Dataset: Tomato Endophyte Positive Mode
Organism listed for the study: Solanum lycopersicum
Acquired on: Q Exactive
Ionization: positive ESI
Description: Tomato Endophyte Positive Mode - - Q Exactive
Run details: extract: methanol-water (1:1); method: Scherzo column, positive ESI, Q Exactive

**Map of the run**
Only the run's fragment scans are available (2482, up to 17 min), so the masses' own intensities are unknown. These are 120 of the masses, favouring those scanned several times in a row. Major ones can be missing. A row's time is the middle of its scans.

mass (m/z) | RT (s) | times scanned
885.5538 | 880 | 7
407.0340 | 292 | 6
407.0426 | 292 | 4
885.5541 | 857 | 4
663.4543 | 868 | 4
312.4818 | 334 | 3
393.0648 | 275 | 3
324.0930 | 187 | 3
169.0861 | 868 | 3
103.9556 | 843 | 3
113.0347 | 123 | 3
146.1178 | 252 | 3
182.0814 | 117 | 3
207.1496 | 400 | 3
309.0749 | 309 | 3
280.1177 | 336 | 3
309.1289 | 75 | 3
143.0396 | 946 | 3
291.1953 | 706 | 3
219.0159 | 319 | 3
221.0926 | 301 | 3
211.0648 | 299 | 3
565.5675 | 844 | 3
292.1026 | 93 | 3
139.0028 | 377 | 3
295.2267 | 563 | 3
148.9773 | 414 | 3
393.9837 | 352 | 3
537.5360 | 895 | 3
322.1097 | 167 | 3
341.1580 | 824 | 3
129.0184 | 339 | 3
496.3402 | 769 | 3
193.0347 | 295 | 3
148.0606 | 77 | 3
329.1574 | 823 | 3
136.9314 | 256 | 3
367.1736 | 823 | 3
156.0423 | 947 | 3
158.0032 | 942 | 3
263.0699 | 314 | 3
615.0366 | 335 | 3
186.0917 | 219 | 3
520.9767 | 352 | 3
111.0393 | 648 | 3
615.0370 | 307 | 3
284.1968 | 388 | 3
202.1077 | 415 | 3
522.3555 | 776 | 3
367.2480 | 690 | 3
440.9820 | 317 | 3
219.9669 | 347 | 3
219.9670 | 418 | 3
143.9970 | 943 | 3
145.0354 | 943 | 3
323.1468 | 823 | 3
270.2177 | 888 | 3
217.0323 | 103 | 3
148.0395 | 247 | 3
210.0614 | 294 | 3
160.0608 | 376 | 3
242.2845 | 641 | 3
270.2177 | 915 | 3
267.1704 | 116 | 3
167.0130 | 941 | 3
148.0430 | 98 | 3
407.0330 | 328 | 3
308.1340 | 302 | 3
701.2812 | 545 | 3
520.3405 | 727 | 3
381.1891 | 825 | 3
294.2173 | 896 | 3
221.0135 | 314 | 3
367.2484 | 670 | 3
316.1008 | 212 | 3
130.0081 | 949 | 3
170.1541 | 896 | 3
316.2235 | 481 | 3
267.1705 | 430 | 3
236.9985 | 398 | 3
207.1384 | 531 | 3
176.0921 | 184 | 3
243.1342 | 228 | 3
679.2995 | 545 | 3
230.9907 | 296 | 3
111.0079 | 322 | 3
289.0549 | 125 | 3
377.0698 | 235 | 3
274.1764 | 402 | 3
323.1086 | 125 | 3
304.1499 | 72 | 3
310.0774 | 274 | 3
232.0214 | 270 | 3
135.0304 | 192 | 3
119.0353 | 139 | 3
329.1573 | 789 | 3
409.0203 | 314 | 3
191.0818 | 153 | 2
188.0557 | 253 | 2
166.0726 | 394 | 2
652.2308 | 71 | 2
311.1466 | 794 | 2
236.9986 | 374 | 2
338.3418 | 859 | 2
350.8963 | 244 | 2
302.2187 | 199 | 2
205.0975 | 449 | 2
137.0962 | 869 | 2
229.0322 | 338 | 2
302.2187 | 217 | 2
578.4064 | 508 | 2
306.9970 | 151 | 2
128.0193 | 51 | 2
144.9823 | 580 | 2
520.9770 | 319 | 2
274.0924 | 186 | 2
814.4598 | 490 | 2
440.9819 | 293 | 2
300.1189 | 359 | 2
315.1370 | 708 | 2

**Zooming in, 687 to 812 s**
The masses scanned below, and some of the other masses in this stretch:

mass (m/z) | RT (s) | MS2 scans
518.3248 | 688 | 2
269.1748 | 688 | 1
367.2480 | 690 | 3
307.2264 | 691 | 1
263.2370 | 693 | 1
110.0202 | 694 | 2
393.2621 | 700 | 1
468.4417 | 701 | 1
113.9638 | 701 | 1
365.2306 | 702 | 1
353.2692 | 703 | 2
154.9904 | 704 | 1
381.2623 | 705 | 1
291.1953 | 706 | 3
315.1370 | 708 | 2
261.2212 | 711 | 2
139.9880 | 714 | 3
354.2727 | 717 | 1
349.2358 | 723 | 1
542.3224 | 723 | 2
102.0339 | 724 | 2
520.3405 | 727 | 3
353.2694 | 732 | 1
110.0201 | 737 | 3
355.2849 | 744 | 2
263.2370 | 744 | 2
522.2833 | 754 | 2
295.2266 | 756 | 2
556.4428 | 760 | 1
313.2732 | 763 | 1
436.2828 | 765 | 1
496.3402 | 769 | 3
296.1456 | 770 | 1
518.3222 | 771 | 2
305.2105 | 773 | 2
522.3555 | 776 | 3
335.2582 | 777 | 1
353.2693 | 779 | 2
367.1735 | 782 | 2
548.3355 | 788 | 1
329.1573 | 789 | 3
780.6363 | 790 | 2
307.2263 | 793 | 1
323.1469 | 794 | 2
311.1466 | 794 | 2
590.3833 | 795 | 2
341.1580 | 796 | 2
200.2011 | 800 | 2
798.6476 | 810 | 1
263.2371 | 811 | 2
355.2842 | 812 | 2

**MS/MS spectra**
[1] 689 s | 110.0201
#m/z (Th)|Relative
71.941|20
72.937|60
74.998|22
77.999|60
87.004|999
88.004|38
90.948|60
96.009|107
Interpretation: Reads as inorganic or metal-containing ion.

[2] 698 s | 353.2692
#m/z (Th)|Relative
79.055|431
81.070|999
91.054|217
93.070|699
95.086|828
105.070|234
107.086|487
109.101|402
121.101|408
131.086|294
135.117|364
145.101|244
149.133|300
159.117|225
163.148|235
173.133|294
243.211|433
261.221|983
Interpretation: Tentatively the lipid MG 18:3 (C21H36O4, [M+H]+).
Peak formulas, by exact mass: 261.221 C18H29O+ loss of C3H8O3 | 243.211 C18H27+ | 173.133 C13H17+ | 163.148 C12H19+ | 159.117 C12H15+ | 149.133 C11H17+ | 145.101 C11H13+ | 135.117 C10H15+ | 131.086 C10H11+ | 121.101 C9H13+ | 109.101 C8H13+ | 107.086 C8H11+ | 105.070 C8H9+ | 95.086 C7H11+ | 93.070 C7H9+ | 91.054 C7H7+ | 81.070 C6H9+ | 79.055 C6H7+

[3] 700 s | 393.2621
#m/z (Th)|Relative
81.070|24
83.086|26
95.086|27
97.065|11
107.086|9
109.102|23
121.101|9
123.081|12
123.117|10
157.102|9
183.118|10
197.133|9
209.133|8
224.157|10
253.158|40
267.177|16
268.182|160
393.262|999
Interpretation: Low-mass fragments fit 157.102 C12H13+, 123.117 C9H15+, 121.101 C9H13+, 109.102 C8H13+, 107.086 C8H11+, 97.065 C6H9O+, 95.086 C7H11+, 83.086 C6H11+, 81.070 C6H9+. No confident formula. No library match.

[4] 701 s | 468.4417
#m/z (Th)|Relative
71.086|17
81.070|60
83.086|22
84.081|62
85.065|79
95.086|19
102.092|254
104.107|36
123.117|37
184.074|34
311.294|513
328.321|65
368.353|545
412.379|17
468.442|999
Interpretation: Likely CCCCCCCCCCCCCCCCCC(=O)OCCN1C(C)(C)CC(O)CC1(C)C or a close isomer (C29H57NO3, [M+H]+).
Peak formulas, by exact mass: 468.442 C29H58NO3+ (precursor) | 368.353 C23H46NO2+ | 328.321 C20H42NO2+ | 311.294 C20H39O2+ | 123.117 C9H15+ | 104.107 C5H14NO+ | 102.092 C5H12NO+ | 85.065 C5H9O+ | 84.081 C5H10N+ | 81.070 C6H9+

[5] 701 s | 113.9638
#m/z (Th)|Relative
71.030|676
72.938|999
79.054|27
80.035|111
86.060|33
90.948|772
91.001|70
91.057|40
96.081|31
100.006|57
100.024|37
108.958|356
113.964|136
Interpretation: Likely iron adduct ion: FeC2H4NO+.

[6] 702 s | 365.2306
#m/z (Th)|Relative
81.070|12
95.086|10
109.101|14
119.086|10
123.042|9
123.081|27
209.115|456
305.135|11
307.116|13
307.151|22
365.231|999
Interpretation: Ion formula probably C19H34NaO5+.
Peak formulas, by exact mass: 365.231 C19H34NaO5+ (precursor) | 307.151 C15H24NaO5+ loss of C4H10 | 209.115 C10H18NaO3+ | 123.081 C8H11O+

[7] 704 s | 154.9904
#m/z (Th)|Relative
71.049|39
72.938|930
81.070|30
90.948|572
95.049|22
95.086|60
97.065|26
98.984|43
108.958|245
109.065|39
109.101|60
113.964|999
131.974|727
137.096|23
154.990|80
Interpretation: Reads as inorganic or metal-containing ion.

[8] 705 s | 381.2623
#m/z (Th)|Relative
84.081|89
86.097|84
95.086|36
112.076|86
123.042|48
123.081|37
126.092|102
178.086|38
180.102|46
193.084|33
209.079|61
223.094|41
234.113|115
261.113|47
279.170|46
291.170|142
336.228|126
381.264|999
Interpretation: Low-mass fragments fit 126.092 C7H12NO+, 123.081 C8H11O+, 112.076 C6H10NO+, 95.086 C7H11+, 86.097 C5H12N+, 84.081 C5H10N+. Often a marker: 86.097 (leucine or isoleucine immonium), 84.081 (lysine or pipecolate immonium); isomers are possible. No confident formula. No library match.

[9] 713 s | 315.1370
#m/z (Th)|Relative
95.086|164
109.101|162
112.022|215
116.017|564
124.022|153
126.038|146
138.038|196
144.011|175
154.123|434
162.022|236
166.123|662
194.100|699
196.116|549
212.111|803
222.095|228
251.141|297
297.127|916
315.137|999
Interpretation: Losses from the precursor: H2O to 297.127. Low-mass fragments fit 166.123 C10H16NO+, 109.101 C8H13+, 95.086 C7H11+. Ranked ion formulas (unconfirmed): C14H23N2O4S+ 0.40. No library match.

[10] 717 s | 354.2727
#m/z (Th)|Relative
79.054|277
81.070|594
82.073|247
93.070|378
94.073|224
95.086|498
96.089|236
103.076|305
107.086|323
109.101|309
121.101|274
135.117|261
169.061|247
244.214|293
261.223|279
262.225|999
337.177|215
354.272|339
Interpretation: Ion formula probably C21H37O4+. What was isolated is the M+1 isotope of that ion.

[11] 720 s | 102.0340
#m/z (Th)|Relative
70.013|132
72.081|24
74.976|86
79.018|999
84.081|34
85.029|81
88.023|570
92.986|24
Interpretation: No confident formula. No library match.

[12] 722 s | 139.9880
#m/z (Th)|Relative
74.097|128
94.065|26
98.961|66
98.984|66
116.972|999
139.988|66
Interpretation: Reads as inorganic or metal-containing ion.

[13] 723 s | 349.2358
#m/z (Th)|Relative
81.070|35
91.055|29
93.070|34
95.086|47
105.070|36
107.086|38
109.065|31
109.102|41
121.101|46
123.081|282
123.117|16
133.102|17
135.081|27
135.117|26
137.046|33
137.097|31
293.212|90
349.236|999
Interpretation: Ion formula probably C19H34NaO4+.
Peak formulas, by exact mass: 349.236 C19H34NaO4+ (precursor) | 293.212 C18H29O3+ | 137.097 C9H13O+ | 135.117 C10H15+ | 135.081 C9H11O+ | 133.102 C10H13+ | 123.117 C9H15+ | 123.081 C8H11O+ | 121.101 C9H13+ | 109.102 C8H13+ | 109.065 C7H9O+ | 107.086 C8H11+ | 105.070 C8H9+ | 95.086 C7H11+ | 93.070 C7H9+ | 91.055 C7H7+ | 81.070 C6H9+

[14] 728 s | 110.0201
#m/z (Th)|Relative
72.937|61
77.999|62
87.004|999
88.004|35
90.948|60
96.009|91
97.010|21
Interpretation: Reads as inorganic or metal-containing ion.

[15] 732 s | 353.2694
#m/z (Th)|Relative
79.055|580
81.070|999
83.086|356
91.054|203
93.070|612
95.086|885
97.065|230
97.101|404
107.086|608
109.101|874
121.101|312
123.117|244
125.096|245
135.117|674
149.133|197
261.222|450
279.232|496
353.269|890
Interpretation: Tentatively the lipid MG 18:3 (C21H36O4, [M+H]+).
Peak formulas, by exact mass: 353.269 C21H37O4+ (precursor) | 279.232 C18H31O2+ loss of C3H6O2 | 261.222 C18H29O+ loss of C3H8O3 | 149.133 C11H17+ | 135.117 C10H15+ | 125.096 C8H13O+ | 123.117 C9H15+ | 121.101 C9H13+ | 109.101 C8H13+ | 107.086 C8H11+ | 97.101 C7H13+ | 97.065 C6H9O+ | 95.086 C7H11+ | 93.070 C7H9+ | 91.054 C7H7+ | 83.086 C6H11+ | 81.070 C6H9+ | 79.055 C6H7+

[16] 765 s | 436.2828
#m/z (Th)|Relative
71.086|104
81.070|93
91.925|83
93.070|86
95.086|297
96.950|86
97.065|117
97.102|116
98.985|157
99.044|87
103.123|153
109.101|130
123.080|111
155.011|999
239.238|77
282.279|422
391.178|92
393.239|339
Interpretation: Tentatively the lipid LPE 16:0 (C21H44NO7P, [M+H-H2O]+).
Peak formulas, by exact mass: 393.239 C19H38O6P+ loss of C2H5N | 282.279 C18H36NO+ | 239.238 C16H31O+ | 155.011 C3H8O5P+ | 123.080 C8H11O+ | 109.101 C8H13+ | 99.044 C5H7O2+ | 98.985 H4O4P+ | 97.102 C7H13+ | 97.065 C6H9O+ | 95.086 C7H11+ | 93.070 C7H9+ | 81.070 C6H9+ | 71.086 C5H11+

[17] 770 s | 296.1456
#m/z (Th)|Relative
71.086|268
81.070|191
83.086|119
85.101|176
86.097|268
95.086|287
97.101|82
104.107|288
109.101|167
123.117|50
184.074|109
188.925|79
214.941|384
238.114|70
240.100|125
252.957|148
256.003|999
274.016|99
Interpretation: Low-mass fragments fit 109.101 C8H13+, 104.107 C5H14NO+, 97.101 C7H13+, 95.086 C7H11+, 86.097 C5H12N+, 85.101 C6H13+, 83.086 C6H11+, 81.070 C6H9+, 71.086 C5H11+. Often a marker: 104.107 (choline); isomers are possible. No confident formula. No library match.

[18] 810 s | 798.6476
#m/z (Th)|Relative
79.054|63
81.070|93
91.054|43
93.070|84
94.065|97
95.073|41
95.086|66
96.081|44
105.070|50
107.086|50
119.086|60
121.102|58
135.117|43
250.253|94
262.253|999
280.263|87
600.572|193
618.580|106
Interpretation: Low-mass fragments fit 121.102 C9H13+, 119.086 C9H11+, 95.086 C7H11+, 94.065 C6H8N+, 93.070 C7H9+, 81.070 C6H9+, 79.054 C6H7+. No confident formula. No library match.

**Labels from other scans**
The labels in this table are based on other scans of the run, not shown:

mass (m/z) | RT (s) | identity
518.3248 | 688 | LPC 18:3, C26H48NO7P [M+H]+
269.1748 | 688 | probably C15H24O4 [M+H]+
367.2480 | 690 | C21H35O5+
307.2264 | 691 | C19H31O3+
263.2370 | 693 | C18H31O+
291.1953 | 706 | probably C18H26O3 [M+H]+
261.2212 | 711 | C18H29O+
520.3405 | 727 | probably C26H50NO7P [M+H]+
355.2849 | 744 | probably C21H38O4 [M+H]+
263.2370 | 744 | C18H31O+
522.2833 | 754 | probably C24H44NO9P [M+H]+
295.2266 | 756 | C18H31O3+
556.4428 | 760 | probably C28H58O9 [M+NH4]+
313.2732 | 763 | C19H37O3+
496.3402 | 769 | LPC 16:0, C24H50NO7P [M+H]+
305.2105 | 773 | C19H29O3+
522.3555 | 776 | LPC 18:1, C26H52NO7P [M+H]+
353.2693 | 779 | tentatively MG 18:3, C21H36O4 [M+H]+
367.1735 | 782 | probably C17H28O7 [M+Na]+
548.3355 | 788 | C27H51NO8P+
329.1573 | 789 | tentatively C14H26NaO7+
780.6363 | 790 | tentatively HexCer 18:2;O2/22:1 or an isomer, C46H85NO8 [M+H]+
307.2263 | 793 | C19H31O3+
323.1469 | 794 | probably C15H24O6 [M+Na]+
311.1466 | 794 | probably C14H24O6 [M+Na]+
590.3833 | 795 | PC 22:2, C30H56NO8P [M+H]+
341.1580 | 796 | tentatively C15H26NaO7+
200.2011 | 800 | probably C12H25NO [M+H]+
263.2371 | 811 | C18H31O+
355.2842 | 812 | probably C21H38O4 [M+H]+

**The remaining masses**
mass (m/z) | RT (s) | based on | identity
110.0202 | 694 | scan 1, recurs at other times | probably an inorganic or metal-containing ion (perhaps background, or a peak's tail)
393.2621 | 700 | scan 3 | unknown
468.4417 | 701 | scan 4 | likely CCCCCCCCCCCCCCCCCC(=O)OCCN1C(C)(C)CC(O)CC1(C)C or an isomer, C29H57NO3 [M+H]+, usually a lab contaminant
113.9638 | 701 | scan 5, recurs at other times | probably an iron adduct ion (perhaps background, or a peak's tail)
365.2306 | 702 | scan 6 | tentatively C19H34NaO5+
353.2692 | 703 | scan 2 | tentatively MG 18:3, C21H36O4 [M+H]+
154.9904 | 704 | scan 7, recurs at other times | probably an inorganic or metal-containing ion (perhaps background, or a peak's tail)
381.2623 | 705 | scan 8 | unknown
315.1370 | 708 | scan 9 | unknown
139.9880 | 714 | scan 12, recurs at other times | probably an inorganic or metal-containing ion (perhaps background, or a peak's tail)
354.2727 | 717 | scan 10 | perhaps an isotope peak of C21H37O4+
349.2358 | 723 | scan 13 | tentatively C19H34NaO4+
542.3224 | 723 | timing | probably [M+Na]+ of the molecule that gives 520.3405 (C26H50NO7P)
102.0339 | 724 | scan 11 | unknown
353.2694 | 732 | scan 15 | tentatively MG 18:3, C21H36O4 [M+H]+
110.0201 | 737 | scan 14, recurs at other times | probably an inorganic or metal-containing ion (perhaps background, or a peak's tail)
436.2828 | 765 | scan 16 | tentatively LPE 16:0, C21H44NO7P [M+H-H2O]+
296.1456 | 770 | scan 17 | unknown
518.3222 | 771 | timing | probably [M+Na]+ of the molecule that gives 496.3402 (LPC 16:0)
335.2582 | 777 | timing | probably [M+H-H2O]+ of the molecule that gives 353.2693 (tentatively MG 18:3)
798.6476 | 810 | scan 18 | unknown

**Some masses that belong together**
- At 727 s, 2 masses probably come from one molecule, C26H50NO7P: 520.3405 [M+H]+ and 542.3224 [M+Na]+.
- At 769 s, 2 masses probably come from one molecule, LPC 16:0 (C24H50NO7P): 496.3402 [M+H]+ and 518.3222 [M+Na]+.
- At 779 s, 2 masses probably come from one molecule, tentatively MG 18:3 (C21H36O4): 353.2693 [M+H]+ and 335.2582 [M+H-H2O]+.